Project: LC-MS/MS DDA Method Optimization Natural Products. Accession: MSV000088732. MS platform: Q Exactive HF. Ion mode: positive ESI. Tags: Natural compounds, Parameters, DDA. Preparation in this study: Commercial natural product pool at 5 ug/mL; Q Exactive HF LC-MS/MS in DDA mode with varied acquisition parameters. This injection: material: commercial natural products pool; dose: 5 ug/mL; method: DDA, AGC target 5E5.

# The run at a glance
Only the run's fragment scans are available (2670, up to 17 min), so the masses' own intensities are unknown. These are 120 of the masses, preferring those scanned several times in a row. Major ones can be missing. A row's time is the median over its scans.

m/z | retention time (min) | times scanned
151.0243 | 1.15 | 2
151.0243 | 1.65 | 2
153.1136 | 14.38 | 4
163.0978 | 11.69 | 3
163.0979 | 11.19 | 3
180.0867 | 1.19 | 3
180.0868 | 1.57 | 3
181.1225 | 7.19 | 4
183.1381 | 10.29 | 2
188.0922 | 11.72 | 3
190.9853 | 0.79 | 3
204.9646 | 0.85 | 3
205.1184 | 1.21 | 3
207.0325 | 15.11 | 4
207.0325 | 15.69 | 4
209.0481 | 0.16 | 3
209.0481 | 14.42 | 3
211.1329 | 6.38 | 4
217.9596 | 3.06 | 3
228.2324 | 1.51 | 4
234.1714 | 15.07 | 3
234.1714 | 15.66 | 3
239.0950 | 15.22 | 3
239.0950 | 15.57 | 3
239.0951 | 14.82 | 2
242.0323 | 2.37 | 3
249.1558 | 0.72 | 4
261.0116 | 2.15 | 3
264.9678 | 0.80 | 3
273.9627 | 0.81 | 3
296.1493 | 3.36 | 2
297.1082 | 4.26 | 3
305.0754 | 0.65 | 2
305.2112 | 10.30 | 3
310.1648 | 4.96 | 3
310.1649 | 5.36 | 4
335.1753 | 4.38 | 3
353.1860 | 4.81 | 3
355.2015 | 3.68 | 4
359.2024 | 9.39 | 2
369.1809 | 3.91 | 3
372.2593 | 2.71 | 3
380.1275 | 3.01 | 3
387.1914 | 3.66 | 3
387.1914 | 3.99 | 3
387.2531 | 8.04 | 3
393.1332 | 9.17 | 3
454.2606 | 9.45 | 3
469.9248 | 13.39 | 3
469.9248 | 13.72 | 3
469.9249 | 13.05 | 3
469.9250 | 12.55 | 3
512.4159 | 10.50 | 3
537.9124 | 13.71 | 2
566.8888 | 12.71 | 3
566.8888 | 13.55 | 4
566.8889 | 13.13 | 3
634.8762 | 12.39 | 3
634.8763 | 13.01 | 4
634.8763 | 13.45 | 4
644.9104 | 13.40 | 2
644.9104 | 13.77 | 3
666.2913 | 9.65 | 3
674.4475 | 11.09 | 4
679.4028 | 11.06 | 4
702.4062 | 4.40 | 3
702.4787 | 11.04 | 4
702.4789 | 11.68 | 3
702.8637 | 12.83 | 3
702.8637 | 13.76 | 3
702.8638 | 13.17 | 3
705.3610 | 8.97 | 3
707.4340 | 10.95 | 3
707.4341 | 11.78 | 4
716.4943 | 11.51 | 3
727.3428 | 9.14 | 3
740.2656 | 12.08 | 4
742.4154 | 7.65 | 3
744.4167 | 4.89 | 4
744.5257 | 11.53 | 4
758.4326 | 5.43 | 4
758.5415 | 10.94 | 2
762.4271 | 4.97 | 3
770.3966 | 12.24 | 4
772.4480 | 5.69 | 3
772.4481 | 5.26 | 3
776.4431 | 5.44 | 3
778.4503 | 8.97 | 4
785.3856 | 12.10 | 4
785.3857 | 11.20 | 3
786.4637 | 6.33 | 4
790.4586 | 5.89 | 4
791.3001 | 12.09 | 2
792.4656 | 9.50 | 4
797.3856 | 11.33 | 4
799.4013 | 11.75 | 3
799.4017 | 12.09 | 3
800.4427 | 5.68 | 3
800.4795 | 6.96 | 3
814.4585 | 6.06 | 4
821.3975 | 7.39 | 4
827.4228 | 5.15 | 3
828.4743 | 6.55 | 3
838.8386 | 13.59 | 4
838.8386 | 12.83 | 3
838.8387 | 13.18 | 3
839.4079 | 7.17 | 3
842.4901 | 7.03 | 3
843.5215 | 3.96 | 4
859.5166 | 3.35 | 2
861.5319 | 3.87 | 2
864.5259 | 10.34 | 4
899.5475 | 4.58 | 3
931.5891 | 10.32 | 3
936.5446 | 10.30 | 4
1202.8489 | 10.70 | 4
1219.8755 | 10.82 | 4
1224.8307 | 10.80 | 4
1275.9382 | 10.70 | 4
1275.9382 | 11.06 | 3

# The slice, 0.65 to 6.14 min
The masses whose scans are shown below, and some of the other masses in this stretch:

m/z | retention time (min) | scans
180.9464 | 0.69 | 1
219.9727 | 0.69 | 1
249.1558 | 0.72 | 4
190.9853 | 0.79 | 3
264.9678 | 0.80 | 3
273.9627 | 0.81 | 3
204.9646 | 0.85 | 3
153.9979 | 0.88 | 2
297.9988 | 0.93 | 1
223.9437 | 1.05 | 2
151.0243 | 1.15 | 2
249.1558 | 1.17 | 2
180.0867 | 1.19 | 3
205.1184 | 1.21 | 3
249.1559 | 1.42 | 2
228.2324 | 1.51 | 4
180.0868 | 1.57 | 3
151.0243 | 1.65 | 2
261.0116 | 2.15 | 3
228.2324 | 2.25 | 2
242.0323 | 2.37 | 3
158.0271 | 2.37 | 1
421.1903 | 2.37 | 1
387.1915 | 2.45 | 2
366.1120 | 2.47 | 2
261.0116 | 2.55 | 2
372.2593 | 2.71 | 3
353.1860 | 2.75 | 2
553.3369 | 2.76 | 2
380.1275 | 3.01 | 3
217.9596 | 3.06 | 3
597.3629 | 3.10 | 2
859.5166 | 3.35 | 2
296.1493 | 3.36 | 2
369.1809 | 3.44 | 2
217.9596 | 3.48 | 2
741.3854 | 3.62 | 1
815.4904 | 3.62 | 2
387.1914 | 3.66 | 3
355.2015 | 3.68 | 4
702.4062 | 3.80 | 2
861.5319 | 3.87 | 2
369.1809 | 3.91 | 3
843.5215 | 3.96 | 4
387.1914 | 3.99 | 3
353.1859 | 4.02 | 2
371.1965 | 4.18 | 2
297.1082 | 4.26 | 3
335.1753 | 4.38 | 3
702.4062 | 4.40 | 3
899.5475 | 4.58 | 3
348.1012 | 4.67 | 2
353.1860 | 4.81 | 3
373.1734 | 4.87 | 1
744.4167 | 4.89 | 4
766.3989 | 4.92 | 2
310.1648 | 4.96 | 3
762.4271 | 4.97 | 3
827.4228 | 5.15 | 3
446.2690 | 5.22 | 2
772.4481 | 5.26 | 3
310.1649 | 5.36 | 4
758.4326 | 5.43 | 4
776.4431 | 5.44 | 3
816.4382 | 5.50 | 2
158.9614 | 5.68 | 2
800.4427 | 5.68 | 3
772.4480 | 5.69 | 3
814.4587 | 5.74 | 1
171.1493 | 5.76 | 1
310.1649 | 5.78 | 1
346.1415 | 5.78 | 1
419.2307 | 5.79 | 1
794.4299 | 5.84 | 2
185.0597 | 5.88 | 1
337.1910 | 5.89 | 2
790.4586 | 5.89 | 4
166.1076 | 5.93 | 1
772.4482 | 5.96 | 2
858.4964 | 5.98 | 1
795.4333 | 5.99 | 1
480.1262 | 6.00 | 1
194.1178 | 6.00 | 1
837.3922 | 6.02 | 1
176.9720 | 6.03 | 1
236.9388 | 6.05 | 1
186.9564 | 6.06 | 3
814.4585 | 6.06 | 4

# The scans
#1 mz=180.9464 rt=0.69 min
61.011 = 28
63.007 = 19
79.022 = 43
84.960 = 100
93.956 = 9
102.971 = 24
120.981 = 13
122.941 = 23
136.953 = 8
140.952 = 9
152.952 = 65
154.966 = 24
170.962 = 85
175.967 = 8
Likely inorganic or metal-containing ion.

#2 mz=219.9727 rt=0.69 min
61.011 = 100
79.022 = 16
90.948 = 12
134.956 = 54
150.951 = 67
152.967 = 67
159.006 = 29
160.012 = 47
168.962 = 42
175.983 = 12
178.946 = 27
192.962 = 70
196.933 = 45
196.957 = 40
Likely inorganic or metal-containing ion.

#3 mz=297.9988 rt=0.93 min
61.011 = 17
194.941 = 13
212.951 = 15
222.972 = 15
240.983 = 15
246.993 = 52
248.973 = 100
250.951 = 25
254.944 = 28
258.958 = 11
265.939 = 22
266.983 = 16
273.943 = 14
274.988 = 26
Likely inorganic or metal-containing ion.

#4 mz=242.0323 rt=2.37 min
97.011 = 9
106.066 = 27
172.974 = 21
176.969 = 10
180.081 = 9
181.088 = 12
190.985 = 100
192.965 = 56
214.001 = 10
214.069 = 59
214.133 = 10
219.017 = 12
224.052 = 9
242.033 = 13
Likely inorganic or metal-containing ion. This scan alone may not settle the call.

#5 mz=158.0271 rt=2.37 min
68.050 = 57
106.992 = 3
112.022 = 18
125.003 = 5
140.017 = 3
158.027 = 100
Ion C6H8NO2S+, likely [M+H]+ of C6H7NO2S; structure open.
Peaks: 68.050 C4H6N+ (loss of C2H2O2S); 112.022 C5H6NS+ (loss of CH2O2); 140.017 C6H6NOS+ (loss of H2O); 158.027 C6H8NO2S+ precursor

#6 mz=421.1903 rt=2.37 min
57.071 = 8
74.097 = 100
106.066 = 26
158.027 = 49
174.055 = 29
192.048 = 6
Tentative composition C20H29N4O4S+.
Peaks: 57.071 C4H9+; 74.097 C4H12N+; 106.066 C7H8N+; 158.027 C6H8NO2S+; 174.055 C10H8NO2+; 192.048 C10H10NOS+

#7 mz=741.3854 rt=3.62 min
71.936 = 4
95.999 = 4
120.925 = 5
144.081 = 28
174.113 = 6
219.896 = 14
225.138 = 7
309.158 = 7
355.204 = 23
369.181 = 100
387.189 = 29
Tentative composition C42H53N4O8+. Another ion of the same compound would help confirm this.
Peaks: 144.081 C10H10N+; 174.113 C8H16NO3+; 225.138 C15H17N2+; 355.204 C24H25N3+•; 369.181 C21H25N2O4+; 387.189 C18H29NO8+•

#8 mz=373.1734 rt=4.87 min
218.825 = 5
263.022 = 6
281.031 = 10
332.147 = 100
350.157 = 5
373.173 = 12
Tentative formulas, best first: C24H25N2S+, score 0.16. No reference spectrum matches.

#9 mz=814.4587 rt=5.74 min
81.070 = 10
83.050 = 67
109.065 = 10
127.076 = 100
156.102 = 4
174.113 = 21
Level 2: midecamycin | C41H67NO15 | [M+H]+ | CCC(=O)OC1CC(=O)OC(C)CC=CC=CC(O)C(C)CC(CC=O)C(OC2OC(C)C(OC3CC(C)(O)C(OC(=O)CC)C(C)O3)C(N(C)C)C2O)C1OC. Compound class: Organic oxygen compounds / Organooxygen compounds.
Peaks: 81.070 C6H9+; 83.050 C5H7O+; 109.065 C7H9O+; 127.076 C7H11O2+; 156.102 C8H14NO2+; 174.113 C8H16NO3+

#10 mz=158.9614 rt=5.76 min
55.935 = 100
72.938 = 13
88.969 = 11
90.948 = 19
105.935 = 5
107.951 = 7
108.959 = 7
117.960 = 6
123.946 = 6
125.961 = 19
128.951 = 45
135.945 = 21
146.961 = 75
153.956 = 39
Likely salt cluster ion.

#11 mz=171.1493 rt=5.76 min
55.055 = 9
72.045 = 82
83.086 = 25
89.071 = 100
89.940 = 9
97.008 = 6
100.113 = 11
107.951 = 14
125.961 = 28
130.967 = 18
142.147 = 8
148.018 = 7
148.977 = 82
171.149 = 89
[M+H]+ of C9H18N2O; a weak lead is 3-Cyclohexyl-1,1-dimethylurea, CN(C)C(=O)NC1CCCCC1 or something close to it.
Peaks: 55.055 C4H7+; 72.045 C3H6NO+ (loss of C6H13N); 83.086 C6H11+ (loss of C3H8N2O); 89.071 C3H9N2O+ (loss of C6H10); 100.113 C6H14N+ (loss of C3H5NO); 171.149 C9H19N2O+ precursor
Structure candidates for C9H18N2O [M+H]+, most likely first: 3-Cyclohexyl-1,1-dimethylurea, CN(C)C(=O)NC1CCCCC1 (48%); not listed (52%)

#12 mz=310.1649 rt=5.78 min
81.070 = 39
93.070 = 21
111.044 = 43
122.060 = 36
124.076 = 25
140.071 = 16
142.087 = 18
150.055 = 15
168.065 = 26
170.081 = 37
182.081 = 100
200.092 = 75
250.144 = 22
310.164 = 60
The ion is C16H24NO5+. Class: Carboxylic acids and derivatives.
Peaks: 81.070 C6H9+; 93.070 C7H9+; 111.044 C6H7O2+; 122.060 C7H8NO+; 124.076 C7H10NO+; 140.071 C7H10NO2+; 142.087 C7H12NO2+; 150.055 C8H8NO2+; 168.065 C8H10NO3+; 170.081 C8H12NO3+; 182.081 C9H12NO3+; 200.092 C9H14NO4+; 250.144 C14H20NO3+ (loss of C2H4O2); 310.164 C16H24NO5+ precursor

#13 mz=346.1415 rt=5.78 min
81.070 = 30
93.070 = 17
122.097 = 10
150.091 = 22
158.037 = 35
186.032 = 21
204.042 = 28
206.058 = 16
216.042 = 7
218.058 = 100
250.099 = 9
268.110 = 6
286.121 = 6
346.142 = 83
[M+H]+ of C16H24ClNO5; a weak lead is COC(=O)C1(C(O)C2C=CCCC2)NC(=O)C(CCCl)C1(C)O or something close to it. Class: Carboxylic acids and derivatives.
Peaks: 81.070 C6H9+; 93.070 C7H9+; 122.097 C8H12N+; 150.091 C9H12NO+; 158.037 C7H9ClNO+; 186.032 C8H9ClNO2+; 204.042 C8H11ClNO3+; 206.058 C8H13ClNO3+; 216.042 C9H11ClNO3+; 218.058 C9H13ClNO3+; 250.099 C14H17ClNO+; 268.110 C14H19ClNO2+ (loss of C2H6O3); 286.121 C14H21ClNO3+ (loss of C2H4O2); 346.142 C16H25ClNO5+ precursor
Structure candidates for C16H24ClNO5 [M+H]+, most likely first: COC(=O)C1(C(O)C2C=CCCC2)NC(=O)C(CCCl)C1(C)O (42%); not listed (58%)

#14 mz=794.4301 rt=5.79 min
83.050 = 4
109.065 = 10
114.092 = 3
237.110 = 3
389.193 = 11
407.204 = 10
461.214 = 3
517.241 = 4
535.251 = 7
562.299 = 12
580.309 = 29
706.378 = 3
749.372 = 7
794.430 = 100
Ion C39H65NNaO14+, likely [M+Na]+ of C39H65NO14; structure open. Class: Organooxygen compounds.
Peaks: 83.050 C5H7O+; 109.065 C7H9O+; 114.092 C6H12NO+; 237.110 C11H18NaO4+; 389.193 C20H30NaO6+; 407.204 C20H32NaO7+; 461.214 C23H34NaO8+; 517.241 C26H38NaO9+; 535.251 C26H40NaO10+; 562.299 C28H45NNaO9+; 580.309 C28H47NNaO10+; 706.378 C35H57NNaO12+ (loss of C4H8O2); 749.372 C37H58NaO14+ (loss of C2H7N); 794.430 C39H65NNaO14+ precursor
Structure candidates for C39H65NO14 [M+Na]+, most likely first: Leucomycin A5, CCCC(=O)OC1C(C)OC(OC2C(C)OC(OC3C(CC=O)CC(C)C(O)C=CC=CCC(C)OC(=O)CC(O)C3OC)C(O)C2N(C)C)CC1(C)O (47%); CCCC(=O)OC1(C)CC(OC2C(C)OC(OC3C(CC=O)CC(C)C(O)C=CC=CCC(C)OC(=O)CC(O)C3OC)C(O)C2N(C)C)OC(C)C1O (3%); COC1C(O)CC(=O)OC(C)CC=CC=CC(O)C(C)CC(CC=O)C1OC1OC(C)C(OC2CC(C)(O)C(OC(=O)C(C)C)C(C)O2)C(N(C)C)C1O (in silico) (3%); not listed (47%)

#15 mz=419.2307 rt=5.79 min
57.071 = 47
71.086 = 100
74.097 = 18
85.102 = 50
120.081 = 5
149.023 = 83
Fragments with one fitting formula: 120.081 C8H10N+, 85.102 C6H13+. No formula scored well. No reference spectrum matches.

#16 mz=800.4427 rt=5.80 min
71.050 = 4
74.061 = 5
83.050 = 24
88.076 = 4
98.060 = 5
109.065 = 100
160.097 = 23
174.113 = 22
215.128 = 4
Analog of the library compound (COC1C(O)CC(=O)OC(C)C=CC=CCC(=O)C(C)CC(CC=O)C1OC1OC(C)C(OC2CC(C)(O)C(OC(=O)CC(C)C)C(C)O2)C(N(C)C)C1O); mass difference +15.9949, +O. 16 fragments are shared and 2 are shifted. Ion C40H66NO15+, neutral C40H65NO15. Likely change: an extra oxygen (hydroxylated or oxidized form). The formula is firmer than the structure.
Peaks: 71.050 C4H7O+; 74.061 C3H8NO+; 83.050 C5H7O+; 88.076 C4H10NO+; 109.065 C7H9O+; 174.113 C8H16NO3+

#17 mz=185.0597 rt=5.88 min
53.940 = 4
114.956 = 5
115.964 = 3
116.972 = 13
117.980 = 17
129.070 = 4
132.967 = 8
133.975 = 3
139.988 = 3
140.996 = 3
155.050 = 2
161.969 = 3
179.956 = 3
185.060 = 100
The ion is C12H9O2+. This scan alone may not settle the call.

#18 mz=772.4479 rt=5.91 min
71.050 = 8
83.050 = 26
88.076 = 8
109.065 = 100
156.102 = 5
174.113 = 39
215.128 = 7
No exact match. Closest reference: Turimycin H-5, COC1C(O)CC(=O)OC(C)CC=CC=CC(O)C(C)CC(CC=O)C1OC1OC(C)C(OC2CC(C)(O)C(OC(=O)CC(C)C)C(C)O2)C(N(C)C)C1O ([M+H]+ 786.4634), shifted by -14.0157 (-CH2). (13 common, 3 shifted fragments) Ion C39H66NO14+, neutral C39H65NO14. Probably one CH2 fewer (demethylated form or lower homolog); the site is not known.
Peaks: 71.050 C4H7O+; 83.050 C5H7O+; 88.076 C4H10NO+; 109.065 C7H9O+; 156.102 C8H14NO2+; 174.113 C8H16NO3+; 215.128 C11H19O4+

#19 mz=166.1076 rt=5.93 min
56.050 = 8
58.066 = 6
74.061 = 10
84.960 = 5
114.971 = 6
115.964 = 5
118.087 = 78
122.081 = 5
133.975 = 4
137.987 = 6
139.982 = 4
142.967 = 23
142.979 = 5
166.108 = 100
The ion is C6H16NO4+.
Peaks: 56.050 C3H6N+; 58.066 C3H8N+; 74.061 C3H8NO+ (loss of C3H8O3); 118.087 C5H12NO2+ (loss of CH4O2); 122.081 C4H12NO3+ (loss of C2H4O); 166.108 C6H16NO4+ precursor
Structure candidates for C6H15NO4 [M+H]+, most likely first: 2-hydroxy-N,N-bis(2-hydroxyethyl)ethanamine oxide, [O-][N+](CCO)(CCO)CCO (27%); not listed (73%)

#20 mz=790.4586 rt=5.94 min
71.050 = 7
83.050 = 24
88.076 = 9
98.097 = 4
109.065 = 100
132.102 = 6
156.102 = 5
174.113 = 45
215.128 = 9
The ion is C39H68NO15+. Class: Fatty Acyls.
Peaks: 71.050 C4H7O+; 83.050 C5H7O+; 88.076 C4H10NO+; 98.097 C6H12N+; 109.065 C7H9O+; 132.102 C6H14NO2+; 156.102 C8H14NO2+; 174.113 C8H16NO3+; 215.128 C11H19O4+

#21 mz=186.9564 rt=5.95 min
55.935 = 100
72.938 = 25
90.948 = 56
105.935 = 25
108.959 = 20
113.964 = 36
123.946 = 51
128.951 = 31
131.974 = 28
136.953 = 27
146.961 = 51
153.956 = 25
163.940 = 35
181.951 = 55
Likely inorganic or metal-containing ion.

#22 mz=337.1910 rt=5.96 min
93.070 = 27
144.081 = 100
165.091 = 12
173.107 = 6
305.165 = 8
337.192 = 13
[M+H]+ of Catharanthine (C21H24N2O2); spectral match. CCC1=CC2CN3CCc4c([nH]c5ccccc45)C(C(=O)OC)(C2)C13 A positional isomer or stereoisomer could give the same spectrum. (Alkaloids and derivatives / Ibogan-type alkaloids).
Peaks: 93.070 C7H9+; 144.081 C10H10N+; 165.091 C10H13O2+; 173.107 C11H13N2+; 305.165 C20H21N2O+ (loss of CH4O); 337.192 C21H25N2O2+ precursor

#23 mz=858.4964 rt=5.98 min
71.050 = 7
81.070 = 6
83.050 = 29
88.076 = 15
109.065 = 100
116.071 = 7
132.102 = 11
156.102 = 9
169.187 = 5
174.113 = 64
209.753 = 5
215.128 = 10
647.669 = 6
Fragments with one fitting formula: 174.113 C8H16NO3+, 156.102 C8H14NO2+, 132.102 C6H14NO2+, 116.071 C5H10NO2+, 109.065 C7H9O+, 88.076 C4H10NO+, 83.050 C5H7O+, 81.070 C6H9+. No formula scored well. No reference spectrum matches.

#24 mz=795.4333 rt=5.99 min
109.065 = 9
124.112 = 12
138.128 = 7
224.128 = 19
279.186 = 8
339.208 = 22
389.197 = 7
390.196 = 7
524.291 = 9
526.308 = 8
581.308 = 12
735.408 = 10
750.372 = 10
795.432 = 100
[M+H]+ of C46H58N4O8; a weak lead is Isoleurosine, CCC1CC2CN(CCc3c([nH]c4ccccc34)C(C(=O)OC)(c3cc4c(cc3OC)N(C)C3C(O)(C(=O)OC)C(OC(C)=O)C5(CC)C=CCN6CCC43C65)C2)C1 or something close to it.
Peaks: 109.065 C7H9O+; 124.112 C8H14N+; 138.128 C9H16N+; 224.128 C12H18NO3+; 279.186 C19H23N2+; 339.208 C21H27N2O2+; 390.196 C27H24N3+; 524.291 C33H38N3O3+; 526.308 C33H40N3O3+; 795.432 C46H59N4O8+ precursor
Structure candidates for C46H58N4O8 [M+H]+, most likely first: Isoleurosine, CCC1CC2CN(CCc3c([nH]c4ccccc34)C(C(=O)OC)(c3cc4c(cc3OC)N(C)C3C(O)(C(=O)OC)C(OC(C)=O)C5(CC)C=CCN6CCC43C65)C2)C1 (33%); CCC1=CCN2CCC34c5cc(C6(C(=O)OC)CC7CC(CC)CN(CCc8c6[nH]c6ccccc86)C7)c(OC)cc5N(C)C3C(O)(C(=O)OC)C(OC(C)=O)C1C24 (8%); CCC12C=CCN3CCC4(c5cc(C6(C(=O)OC)CC7CN(CCc8c6[nH]c6ccccc86)CC(C)(C)C7)c(OC)cc5N(C)C4C(O)(C(=O)OC)C1OC(C)=O)C32 (3%); not listed (56%)

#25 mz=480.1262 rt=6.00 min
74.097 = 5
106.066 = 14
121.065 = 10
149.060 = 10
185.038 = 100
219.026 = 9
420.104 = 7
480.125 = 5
Tentative formulas, best first: C21H26N3O6S2+, score 0.51. Top candidate: [M+H]+ of C21H25N3O6S2. Assuming C21H26N3O6S2+: fragment formulas: 420.104 C19H22N3O4S2+, 149.060 C9H9O2+, 121.065 C8H9O+, 106.066 C7H8N+, 74.097 C4H12N+. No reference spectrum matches.

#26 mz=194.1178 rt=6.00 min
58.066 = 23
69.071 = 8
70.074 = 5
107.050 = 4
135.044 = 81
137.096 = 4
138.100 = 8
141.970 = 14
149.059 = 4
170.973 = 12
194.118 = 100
Ion C11H16NO2+, likely [M+H]+ of C11H15NO2; structure open. This scan alone may not settle the call.
Peaks: 58.066 C3H8N+; 69.071 C5H9+; 107.050 C7H7O+ (loss of C4H9NO); 135.044 C8H7O2+ (loss of C3H9N); 137.096 C9H13O+ (loss of C2H3NO); 149.059 C9H9O2+ (loss of C2H7N); 194.118 C11H16NO2+ precursor
Structure candidates for C11H15NO2 [M+H]+, most likely first: 1,3-Benzodioxolylbutanamine, CCC(N)Cc1ccc2c(c1)OCO2 (16%); CNC(C)Cc1cccc(C(=O)O)c1 (in silico) (3%); not listed (81%)

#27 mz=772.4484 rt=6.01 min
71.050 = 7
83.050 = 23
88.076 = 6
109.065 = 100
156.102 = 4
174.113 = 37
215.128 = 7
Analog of Turimycin H-5 (COC1C(O)CC(=O)OC(C)CC=CC=CC(O)C(C)CC(CC=O)C1OC1OC(C)C(OC2CC(C)(O)C(OC(=O)CC(C)C)C(C)O2)C(N(C)C)C1O); mass difference -14.0157, -CH2. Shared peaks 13, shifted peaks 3. Likely C39H65NO14, observed as [M+H]+. Probably one CH2 fewer (demethylated form or lower homolog); the site is not known.
Peaks: 71.050 C4H7O+; 83.050 C5H7O+; 88.076 C4H10NO+; 109.065 C7H9O+; 156.102 C8H14NO2+; 174.113 C8H16NO3+; 215.128 C11H19O4+

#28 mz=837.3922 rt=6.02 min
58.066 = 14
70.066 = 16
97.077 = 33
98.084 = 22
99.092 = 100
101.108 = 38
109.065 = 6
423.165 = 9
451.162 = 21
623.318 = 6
Ion C43H57N4O13+, likely [M+H]+ of C43H56N4O13; structure open.
Peaks: 58.066 C3H8N+; 70.066 C4H8N+; 97.077 C5H9N2+; 99.092 C5H11N2+; 101.108 C5H13N2+; 109.065 C7H9O+; 423.165 C21H27O9+; 451.162 C23H23N4O6+; 623.318 C31H47N2O11+
Structure candidates for C43H56N4O13 [M+H]+, most likely first: COC1C=COC2(C)Oc3c(C)c(O)c4c(O)c(c(C=NN5CCN(C)CC5)c(O)c4c3C2=O)NC(=O)C(C)=CC=CC(C)(O)C(=O)C(C)C(O)C(C)C(OC(C)=O)C1C (16%); not listed (84%)

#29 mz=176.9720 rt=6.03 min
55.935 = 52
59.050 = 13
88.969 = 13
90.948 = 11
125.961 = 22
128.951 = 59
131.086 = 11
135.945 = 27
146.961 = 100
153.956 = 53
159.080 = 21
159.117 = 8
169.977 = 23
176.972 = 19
Likely inorganic or metal-containing ion.

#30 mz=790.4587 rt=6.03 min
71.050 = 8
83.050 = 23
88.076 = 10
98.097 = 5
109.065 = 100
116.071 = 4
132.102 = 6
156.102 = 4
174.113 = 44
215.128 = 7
The ion is C39H68NO15+. Class: Fatty Acyls.
Peaks: 71.050 C4H7O+; 83.050 C5H7O+; 88.076 C4H10NO+; 98.097 C6H12N+; 109.065 C7H9O+; 116.071 C5H10NO2+; 132.102 C6H14NO2+; 156.102 C8H14NO2+; 174.113 C8H16NO3+; 215.128 C11H19O4+

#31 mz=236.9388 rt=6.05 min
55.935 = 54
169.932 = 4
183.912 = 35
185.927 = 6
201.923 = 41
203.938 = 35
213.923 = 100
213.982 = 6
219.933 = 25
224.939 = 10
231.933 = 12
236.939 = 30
Likely inorganic or metal-containing ion.

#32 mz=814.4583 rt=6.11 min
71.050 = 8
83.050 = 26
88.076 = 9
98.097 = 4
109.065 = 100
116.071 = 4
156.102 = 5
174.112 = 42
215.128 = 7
Ion C41H68NO15+, likely [M+H]+ of C41H67NO15; structure open. Class: Carboxylic acids and derivatives.
Peaks: 71.050 C4H7O+; 83.050 C5H7O+; 88.076 C4H10NO+; 98.097 C6H12N+; 109.065 C7H9O+; 116.071 C5H10NO2+; 156.102 C8H14NO2+; 174.112 C8H16NO3+; 215.128 C11H19O4+
Structure candidates for C41H67NO15 [M+H]+, most likely first: Leucomycin V, 3-acetate 4B-butanoate, CCCC(=O)OC1C(C)OC(OC2C(C)OC(OC3C(CC=O)CC(C)C(O)C=CC=CCC(C)OC(=O)CC(OC(C)=O)C3OC)C(O)C2N(C)C)CC1(C)O (19%); midecamycin, CCC(=O)OC1CC(=O)OC(C)CC=CC=CC(O)C(C)CC(CC=O)C(OC2OC(C)C(OC3CC(C)(O)C(OC(=O)CC)C(C)O3)C(N(C)C)C2O)C1OC (13%); CCCC(=O)OC1C(C)OC(OC2C(C)OC(OC3C(CC=O)CC(C)C(OC(C)=O)C=CC=CCC(C)OC(=O)CC(O)C3OC)C(O)C2N(C)C)CC1(C)O (7%); COC1C(OC(C)=O)CC(=O)OC(C)CC=CC=CC(O)C(C)CC(CC=O)C1OC1OC(C)C(OC2CC(C)(O)C(OC(=O)C(C)C)C(C)O2)C(N(C)C)C1O (in silico) (7%); CCCC(=O)OC1(C)CC(OC2C(C)OC(OC3C(CC=O)CC(C)C(O)C=CC=CCC(C)OC(=O)CC(OC(C)=O)C3OC)C(O)C2N(C)C)OC(C)C1O (6%); not listed (48%)

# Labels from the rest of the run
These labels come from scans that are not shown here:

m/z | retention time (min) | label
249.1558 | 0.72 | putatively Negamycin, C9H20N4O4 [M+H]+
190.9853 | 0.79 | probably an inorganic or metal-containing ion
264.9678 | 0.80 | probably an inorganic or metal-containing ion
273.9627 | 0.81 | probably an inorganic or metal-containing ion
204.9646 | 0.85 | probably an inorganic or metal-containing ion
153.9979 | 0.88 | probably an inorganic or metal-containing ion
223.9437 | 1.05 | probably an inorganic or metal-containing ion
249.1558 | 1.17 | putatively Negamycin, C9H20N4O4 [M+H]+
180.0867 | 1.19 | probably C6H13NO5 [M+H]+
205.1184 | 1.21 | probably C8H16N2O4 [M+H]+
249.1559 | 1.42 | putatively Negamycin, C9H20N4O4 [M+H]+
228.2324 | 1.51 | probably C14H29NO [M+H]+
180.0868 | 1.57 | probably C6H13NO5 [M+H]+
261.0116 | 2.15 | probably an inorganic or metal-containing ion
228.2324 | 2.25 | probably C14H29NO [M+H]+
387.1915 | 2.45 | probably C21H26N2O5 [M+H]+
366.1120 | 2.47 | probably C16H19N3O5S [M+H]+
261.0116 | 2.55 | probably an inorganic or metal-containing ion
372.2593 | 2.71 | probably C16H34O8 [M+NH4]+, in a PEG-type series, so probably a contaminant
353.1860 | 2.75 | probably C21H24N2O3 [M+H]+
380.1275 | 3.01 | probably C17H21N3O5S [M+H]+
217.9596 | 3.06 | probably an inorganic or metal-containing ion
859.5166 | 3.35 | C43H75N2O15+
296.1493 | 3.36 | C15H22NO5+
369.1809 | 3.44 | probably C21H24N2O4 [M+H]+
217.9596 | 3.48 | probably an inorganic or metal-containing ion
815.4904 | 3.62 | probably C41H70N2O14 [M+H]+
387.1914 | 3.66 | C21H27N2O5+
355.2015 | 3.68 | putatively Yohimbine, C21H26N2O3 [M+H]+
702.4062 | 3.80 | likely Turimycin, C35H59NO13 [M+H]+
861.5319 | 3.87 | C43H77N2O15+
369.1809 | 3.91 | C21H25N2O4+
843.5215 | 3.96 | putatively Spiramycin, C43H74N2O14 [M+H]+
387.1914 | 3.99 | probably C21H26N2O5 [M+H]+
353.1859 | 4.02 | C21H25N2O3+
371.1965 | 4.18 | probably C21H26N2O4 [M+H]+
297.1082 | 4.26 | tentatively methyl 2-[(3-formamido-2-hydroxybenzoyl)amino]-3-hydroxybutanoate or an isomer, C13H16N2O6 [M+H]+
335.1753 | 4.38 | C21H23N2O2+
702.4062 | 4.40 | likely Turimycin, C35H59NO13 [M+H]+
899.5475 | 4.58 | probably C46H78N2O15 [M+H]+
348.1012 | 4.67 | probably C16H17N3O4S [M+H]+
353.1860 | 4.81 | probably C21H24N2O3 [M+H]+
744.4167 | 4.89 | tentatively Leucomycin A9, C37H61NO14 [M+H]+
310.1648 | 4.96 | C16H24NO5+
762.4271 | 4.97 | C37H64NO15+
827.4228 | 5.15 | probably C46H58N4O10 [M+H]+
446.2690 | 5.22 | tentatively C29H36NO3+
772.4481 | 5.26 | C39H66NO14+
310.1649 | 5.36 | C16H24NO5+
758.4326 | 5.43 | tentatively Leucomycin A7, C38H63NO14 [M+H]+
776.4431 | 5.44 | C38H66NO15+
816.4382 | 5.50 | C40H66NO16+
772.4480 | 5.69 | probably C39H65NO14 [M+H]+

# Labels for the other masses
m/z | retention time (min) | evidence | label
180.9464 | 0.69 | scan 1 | probably an inorganic or metal-containing ion
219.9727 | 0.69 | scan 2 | probably an inorganic or metal-containing ion
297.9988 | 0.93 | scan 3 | probably an inorganic or metal-containing ion
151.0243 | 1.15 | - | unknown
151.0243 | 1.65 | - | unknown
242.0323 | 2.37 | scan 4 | probably an inorganic or metal-containing ion
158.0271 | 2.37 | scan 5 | probably C6H7NO2S [M+H]+
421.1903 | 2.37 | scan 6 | tentatively C20H29N4O4S+
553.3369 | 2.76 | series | probably a PEG-type polymer or detergent, one of a series 44.026 Da apart in neutral mass
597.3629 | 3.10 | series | probably a PEG-type polymer or detergent, one of a series 44.026 Da apart in neutral mass
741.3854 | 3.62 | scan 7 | tentatively C42H53N4O8+
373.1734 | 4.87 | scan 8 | unknown
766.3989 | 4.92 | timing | probably [M+Na]+ of the molecule that gives 744.4167 (tentatively Leucomycin A9)
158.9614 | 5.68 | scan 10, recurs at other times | probably a salt cluster ion (perhaps background, or a peak's tail)
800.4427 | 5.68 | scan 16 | C40H66NO15+
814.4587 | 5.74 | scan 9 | putatively midecamycin, C41H67NO15 [M+H]+
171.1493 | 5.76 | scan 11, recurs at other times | tentatively 3-Cyclohexyl-1,1-dimethylurea or an isomer, C9H18N2O [M+H]+ (perhaps background, or a peak's tail)
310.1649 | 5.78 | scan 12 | C16H24NO5+
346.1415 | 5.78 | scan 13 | tentatively COC(=O)C1(C(O)C2C=CCCC2)NC(=O)C(CCCl)C1(C)O or an isomer, C16H24ClNO5 [M+H]+
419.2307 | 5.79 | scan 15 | unknown
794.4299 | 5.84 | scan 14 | probably C39H65NO14 [M+Na]+
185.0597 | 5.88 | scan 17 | probably C12H9O2+
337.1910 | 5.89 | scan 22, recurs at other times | putatively Catharanthine, C21H24N2O2 [M+H]+ (perhaps background, or a peak's tail)
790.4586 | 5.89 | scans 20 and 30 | C39H68NO15+
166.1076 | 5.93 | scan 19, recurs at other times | C6H16NO4+ (perhaps background, or a peak's tail)
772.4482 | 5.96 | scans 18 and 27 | probably C39H65NO14 [M+H]+
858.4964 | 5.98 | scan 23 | unknown
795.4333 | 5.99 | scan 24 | tentatively Isoleurosine or an isomer, C46H58N4O8 [M+H]+
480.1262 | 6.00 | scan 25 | unknown
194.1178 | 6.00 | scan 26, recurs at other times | probably C11H15NO2 [M+H]+ (perhaps background, or a peak's tail)
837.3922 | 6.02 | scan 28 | probably C43H56N4O13 [M+H]+
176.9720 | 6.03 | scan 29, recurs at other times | probably an inorganic or metal-containing ion (perhaps background, or a peak's tail)
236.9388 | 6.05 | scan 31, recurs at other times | probably an inorganic or metal-containing ion (perhaps background, or a peak's tail)
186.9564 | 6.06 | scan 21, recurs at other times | probably an inorganic or metal-containing ion (perhaps background, or a peak's tail)
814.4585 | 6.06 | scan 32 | probably C41H67NO15 [M+H]+

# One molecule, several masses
- At 4.89 min, 2 masses probably come from one molecule, tentatively Leucomycin A9 (C37H61NO14): 744.4167 [M+H]+ and 766.3989 [M+Na]+.